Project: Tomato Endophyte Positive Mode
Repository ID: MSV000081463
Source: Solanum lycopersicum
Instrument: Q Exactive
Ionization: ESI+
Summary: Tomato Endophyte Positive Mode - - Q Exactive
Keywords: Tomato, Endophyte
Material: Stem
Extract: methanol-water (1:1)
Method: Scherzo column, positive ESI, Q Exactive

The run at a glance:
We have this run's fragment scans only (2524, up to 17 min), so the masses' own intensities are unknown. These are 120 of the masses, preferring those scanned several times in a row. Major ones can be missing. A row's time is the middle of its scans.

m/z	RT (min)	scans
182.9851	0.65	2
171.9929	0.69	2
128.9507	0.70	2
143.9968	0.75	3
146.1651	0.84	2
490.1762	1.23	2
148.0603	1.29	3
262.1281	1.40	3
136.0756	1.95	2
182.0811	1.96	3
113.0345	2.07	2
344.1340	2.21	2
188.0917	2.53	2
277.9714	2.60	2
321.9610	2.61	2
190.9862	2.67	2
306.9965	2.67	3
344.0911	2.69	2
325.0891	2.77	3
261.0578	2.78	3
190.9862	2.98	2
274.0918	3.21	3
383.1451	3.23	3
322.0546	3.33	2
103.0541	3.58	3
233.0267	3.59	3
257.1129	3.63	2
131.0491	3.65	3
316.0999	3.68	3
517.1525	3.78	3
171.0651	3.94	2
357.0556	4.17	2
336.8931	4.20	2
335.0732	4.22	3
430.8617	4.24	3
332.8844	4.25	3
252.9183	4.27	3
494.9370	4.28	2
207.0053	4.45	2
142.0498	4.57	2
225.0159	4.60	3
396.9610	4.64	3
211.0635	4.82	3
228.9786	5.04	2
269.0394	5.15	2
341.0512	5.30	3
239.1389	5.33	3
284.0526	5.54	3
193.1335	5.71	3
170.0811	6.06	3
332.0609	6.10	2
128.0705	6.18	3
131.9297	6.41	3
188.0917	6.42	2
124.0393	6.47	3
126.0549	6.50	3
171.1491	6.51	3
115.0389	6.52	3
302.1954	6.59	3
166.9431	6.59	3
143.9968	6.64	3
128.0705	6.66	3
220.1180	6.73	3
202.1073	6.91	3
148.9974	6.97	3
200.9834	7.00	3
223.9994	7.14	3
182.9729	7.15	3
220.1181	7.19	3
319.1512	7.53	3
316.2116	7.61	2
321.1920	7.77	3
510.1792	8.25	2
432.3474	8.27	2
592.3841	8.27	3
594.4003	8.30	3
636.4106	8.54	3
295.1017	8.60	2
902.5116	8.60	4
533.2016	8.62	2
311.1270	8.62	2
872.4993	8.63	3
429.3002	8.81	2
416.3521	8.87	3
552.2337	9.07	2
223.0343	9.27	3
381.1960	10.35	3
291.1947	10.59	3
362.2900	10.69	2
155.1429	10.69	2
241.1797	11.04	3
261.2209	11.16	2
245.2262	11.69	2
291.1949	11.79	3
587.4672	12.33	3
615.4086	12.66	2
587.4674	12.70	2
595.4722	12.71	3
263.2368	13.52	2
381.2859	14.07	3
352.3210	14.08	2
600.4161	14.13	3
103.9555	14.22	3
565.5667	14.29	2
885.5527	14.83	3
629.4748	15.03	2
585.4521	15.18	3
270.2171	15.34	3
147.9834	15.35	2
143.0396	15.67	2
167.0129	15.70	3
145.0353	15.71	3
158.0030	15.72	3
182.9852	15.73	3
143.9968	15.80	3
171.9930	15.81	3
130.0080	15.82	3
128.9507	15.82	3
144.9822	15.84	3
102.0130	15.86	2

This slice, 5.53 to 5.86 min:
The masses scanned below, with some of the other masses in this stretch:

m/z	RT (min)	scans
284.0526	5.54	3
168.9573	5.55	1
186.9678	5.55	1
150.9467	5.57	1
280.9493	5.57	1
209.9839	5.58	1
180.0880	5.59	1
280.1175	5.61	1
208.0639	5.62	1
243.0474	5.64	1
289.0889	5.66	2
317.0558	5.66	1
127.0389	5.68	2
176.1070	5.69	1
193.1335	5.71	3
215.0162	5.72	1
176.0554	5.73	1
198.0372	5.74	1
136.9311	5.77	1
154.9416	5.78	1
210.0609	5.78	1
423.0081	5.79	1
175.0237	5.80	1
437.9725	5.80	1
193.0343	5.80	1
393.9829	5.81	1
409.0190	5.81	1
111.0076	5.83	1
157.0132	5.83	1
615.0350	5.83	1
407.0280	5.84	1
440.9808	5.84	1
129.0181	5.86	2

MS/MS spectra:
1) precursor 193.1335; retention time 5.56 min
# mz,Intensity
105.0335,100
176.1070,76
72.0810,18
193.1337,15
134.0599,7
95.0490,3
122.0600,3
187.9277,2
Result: [M+H]+ of C11H16N2O; best candidate, uncertain: Aminobutyl benzamide, NCCCCNC(=O)c1ccccc1. Class: Benzene and substituted derivatives.
Ranked candidates for C11H16N2O [M+H]+:
- Aminobutyl benzamide, NCCCCNC(=O)c1ccccc1, p=68%
- not listed, p=32%
Peak assignments:
- 193.1337 = C11H17N2O+ (precursor)
- 176.1070 = C11H14NO+ (NH3 lost)
- 134.0599 = C8H8NO+ (C3H9N lost)
- 105.0335 = C7H5O+ (C4H12N2 lost)
- 72.0810 = C4H10N+ (C7H7NO lost)

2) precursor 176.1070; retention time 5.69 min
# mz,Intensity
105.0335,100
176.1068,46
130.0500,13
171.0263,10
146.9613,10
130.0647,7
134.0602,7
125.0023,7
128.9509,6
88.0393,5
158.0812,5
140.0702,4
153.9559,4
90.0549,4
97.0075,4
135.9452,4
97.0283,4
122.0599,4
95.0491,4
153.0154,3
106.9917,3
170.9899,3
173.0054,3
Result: Elutes with scan 1, and the two masses fit one molecule, C11H16N2O, as [M+H]+ there and [M+H-NH3]+ here. That would make the ion C11H14NO+.
Peak assignments:
- 176.1068 = C11H14NO+ (precursor)
- 134.0602 = C8H8NO+ (C3H6 lost)
- 130.0647 = C9H8N+ (C2H6O lost)
- 105.0335 = C7H5O+ (C4H9N lost)

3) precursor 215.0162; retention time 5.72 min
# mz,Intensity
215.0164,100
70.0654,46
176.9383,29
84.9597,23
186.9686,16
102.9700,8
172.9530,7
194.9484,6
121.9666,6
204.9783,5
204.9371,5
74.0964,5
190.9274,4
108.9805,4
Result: Not annotated.

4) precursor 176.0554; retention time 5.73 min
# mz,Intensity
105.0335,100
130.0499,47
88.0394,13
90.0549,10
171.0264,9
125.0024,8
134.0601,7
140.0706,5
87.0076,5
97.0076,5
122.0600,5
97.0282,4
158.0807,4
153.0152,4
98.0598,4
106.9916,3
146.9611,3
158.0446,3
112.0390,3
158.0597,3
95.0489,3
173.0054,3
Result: Likely formula C6H9NO5 ([M+H]+, ion C6H10NO5+).

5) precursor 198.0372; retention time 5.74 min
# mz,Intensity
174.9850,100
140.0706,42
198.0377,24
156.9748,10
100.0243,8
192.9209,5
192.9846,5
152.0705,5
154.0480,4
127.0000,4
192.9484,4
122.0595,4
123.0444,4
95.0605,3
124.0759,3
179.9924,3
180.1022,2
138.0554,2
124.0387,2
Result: Appears at about the same time as scan 4, and together they fit one molecule, C6H9NO5, as [M+H]+ there and [M+Na]+ here. That would make the ion C6H9NNaO5+.

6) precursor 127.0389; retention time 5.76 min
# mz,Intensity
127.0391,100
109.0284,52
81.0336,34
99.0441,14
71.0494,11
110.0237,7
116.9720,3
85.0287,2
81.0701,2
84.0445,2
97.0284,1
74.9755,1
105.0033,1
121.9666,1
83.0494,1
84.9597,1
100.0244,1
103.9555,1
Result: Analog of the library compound (Cc1cc(O)c(C)o1); mass difference +13.9793, +O -H2. That gives C6H6O3 ([M+H]+). The link is tentative.
Peak assignments:
- 127.0391 = C6H7O3+ (precursor)
- 109.0284 = C6H5O2+ (H2O lost)
- 99.0441 = C5H7O2+ (CO lost)
- 85.0287 = C4H5O2+ (C2H2O lost)
- 81.0336 = C5H5O+ (CH2O2 lost)
- 71.0494 = C4H7O+ (C2O2 lost)

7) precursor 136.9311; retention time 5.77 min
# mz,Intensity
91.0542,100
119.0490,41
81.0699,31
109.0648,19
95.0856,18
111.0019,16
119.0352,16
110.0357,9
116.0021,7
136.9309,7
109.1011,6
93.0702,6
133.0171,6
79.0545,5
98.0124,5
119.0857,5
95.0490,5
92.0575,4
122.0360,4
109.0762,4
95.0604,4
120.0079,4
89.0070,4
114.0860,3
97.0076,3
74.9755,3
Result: No confident match or formula.

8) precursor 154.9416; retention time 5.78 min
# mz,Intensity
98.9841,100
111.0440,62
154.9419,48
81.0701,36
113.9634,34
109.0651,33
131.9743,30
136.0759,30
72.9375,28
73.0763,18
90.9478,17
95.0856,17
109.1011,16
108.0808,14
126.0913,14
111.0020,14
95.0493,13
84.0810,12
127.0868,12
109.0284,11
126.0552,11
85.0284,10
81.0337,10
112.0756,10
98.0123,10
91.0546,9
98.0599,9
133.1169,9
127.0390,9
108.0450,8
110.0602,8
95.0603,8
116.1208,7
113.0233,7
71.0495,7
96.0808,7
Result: No annotation.

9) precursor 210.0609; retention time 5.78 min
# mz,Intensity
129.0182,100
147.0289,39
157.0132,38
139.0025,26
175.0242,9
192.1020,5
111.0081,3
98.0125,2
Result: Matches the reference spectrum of Citric acid. Formula C6H8O7, ion [M+NH4]+, structure O=C(O)CC(O)(CC(=O)O)C(=O)O. Class: Carboxylic acids and derivatives.
Peak assignments:
- 175.0242 = C6H7O6+ (H2O + NH3 lost)
- 157.0132 = C6H5O5+ (2 H2O + NH3 lost)
- 147.0289 = C5H7O5+ (CH5NO2 lost)
- 129.0182 = C5H5O4+
- 111.0081 = C5H3O3+

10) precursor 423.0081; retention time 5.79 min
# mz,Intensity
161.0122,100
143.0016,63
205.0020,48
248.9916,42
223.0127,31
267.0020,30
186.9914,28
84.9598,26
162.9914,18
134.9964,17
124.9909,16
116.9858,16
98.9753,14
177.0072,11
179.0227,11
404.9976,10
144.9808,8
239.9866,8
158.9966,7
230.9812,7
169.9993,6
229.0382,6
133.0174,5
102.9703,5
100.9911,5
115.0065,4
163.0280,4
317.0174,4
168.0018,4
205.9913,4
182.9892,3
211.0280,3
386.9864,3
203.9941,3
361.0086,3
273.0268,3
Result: Reads as metal adduct ion.

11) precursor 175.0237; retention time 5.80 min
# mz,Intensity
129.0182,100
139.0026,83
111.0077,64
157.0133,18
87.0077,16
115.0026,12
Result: Comes out with scan 9, and the two masses fit one molecule, C6H8O7, as [M+NH4]+ there and [M+H-H2O]+ here. So this ion is probably C6H7O6+.
Peak assignments:
- 157.0133 = C6H5O5+ (H2O lost)
- 129.0182 = C5H5O4+ (CH2O2 lost)
- 115.0026 = C4H3O4+ (C2H4O2 lost)
- 111.0077 = C5H3O3+ (CH2O2 + H2O lost)
- 87.0077 = C3H3O3+ (C3H4O3 lost)

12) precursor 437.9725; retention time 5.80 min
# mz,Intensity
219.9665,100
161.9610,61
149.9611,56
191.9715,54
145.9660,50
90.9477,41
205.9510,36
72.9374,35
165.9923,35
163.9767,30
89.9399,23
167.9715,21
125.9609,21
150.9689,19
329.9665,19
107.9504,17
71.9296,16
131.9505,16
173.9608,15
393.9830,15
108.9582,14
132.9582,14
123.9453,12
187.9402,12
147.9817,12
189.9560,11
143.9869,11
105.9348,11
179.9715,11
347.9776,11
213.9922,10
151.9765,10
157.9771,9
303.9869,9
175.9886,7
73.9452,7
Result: Reads as inorganic or metal-containing ion.

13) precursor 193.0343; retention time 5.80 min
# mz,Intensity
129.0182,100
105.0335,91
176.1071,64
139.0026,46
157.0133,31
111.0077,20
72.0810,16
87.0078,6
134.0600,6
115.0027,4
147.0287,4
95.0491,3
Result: Comes out with scan 9, and together they fit one molecule, C6H8O7, as [M+NH4]+ there and [M+H]+ here. [M+H]+ of C6H8O7, probably Citric acid, O=C(O)CC(O)(CC(=O)O)C(=O)O.
Ranked candidates for C6H8O7 [M+H]+:
- Citric acid, O=C(O)CC(O)(CC(=O)O)C(=O)O, p=87%
- not listed, p=13%
Peak assignments:
- 157.0133 = C6H5O5+ (2 H2O lost)
- 129.0182 = C5H5O4+ (CH2O2 + H2O lost)
- 115.0027 = C4H3O4+ (C2H6O3 lost)
- 111.0077 = C5H3O3+
- 87.0078 = C3H3O3+ (C3H6O4 lost)

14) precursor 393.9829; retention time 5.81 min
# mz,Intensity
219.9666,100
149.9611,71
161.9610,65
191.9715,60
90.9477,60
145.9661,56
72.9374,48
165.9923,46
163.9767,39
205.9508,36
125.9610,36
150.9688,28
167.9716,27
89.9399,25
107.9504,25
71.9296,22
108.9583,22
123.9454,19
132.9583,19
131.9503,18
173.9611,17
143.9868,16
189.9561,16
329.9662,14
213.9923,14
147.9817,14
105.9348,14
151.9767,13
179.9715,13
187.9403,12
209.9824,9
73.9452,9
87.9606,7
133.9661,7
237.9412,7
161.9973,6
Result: Reads as inorganic or metal-containing ion.

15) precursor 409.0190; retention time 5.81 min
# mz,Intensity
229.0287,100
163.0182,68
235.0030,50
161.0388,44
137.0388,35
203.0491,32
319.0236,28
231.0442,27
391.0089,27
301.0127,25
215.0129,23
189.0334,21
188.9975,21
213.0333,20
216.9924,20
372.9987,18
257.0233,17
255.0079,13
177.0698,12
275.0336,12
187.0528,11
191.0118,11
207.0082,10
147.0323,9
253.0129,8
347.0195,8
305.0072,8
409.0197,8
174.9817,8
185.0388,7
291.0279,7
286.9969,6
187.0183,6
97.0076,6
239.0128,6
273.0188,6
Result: Reads as metal adduct ion.

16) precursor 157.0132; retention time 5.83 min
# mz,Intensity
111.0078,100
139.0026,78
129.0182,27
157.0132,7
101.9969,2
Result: Comes out with scan 9, and together they fit one molecule, C6H8O7, as [M+NH4]+ there and [M+H-2H2O]+ here. That would make the ion C6H5O5+.
Peak assignments:
- 157.0132 = C6H5O5+ (precursor)
- 129.0182 = C5H5O4+ (CO lost)
- 111.0078 = C5H3O3+ (CH2O2 lost)

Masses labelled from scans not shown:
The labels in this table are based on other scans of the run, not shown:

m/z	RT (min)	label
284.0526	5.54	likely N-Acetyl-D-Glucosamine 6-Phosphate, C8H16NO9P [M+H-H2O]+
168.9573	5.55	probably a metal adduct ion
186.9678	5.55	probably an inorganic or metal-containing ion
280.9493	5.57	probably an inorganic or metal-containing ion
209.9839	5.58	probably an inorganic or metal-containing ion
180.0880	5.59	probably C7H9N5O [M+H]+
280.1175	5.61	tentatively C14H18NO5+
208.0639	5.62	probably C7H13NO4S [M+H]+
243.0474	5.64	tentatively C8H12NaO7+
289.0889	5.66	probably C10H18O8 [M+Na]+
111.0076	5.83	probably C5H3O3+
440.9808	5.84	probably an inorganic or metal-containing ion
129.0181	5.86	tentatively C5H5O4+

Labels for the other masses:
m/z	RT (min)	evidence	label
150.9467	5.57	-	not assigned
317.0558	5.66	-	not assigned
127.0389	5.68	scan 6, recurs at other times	probably C6H6O3 [M+H]+ (perhaps background, or a peak's tail)
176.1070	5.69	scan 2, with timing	probably [M+H-NH3]+ of the molecule that gives 193.1335 (tentatively Aminobutyl benzamide)
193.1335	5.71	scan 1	tentatively Aminobutyl benzamide, C11H16N2O [M+H]+
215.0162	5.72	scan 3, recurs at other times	not assigned (perhaps background, or a peak's tail)
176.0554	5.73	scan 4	probably C6H9NO5 [M+H]+
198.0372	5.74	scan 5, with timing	probably [M+Na]+ of the molecule that gives 176.0554 (C6H9NO5)
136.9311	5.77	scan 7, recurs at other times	not assigned (perhaps background, or a peak's tail)
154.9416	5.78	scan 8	not assigned
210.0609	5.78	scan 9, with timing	probably [M+NH4]+ of the molecule that gives 193.0343 (likely Citric acid)
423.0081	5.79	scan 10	probably a metal adduct ion
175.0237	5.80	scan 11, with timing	probably [M+H-H2O]+ of the molecule that gives 193.0343 (likely Citric acid)
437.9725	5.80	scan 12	probably an inorganic or metal-containing ion
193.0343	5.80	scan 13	likely Citric acid, C6H8O7 [M+H]+
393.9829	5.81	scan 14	probably an inorganic or metal-containing ion
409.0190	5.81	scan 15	probably a metal adduct ion
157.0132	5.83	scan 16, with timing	probably [M+H-2H2O]+ of the molecule that gives 193.0343 (likely Citric acid)
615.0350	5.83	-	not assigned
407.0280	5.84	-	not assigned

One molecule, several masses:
- At 5.71 min, 2 masses probably come from one molecule, tentatively Aminobutyl benzamide (C11H16N2O): 193.1335 [M+H]+ and 176.1070 [M+H-NH3]+.
- At 5.73 min, 2 masses probably come from one molecule, C6H9NO5: 176.0554 [M+H]+ and 198.0372 [M+Na]+.
- At 5.80 min, 4 masses probably come from one molecule, likely Citric acid (C6H8O7): 193.0343 [M+H]+, 210.0609 [M+NH4]+, 175.0237 [M+H-H2O]+ and 157.0132 [M+H-2H2O]+.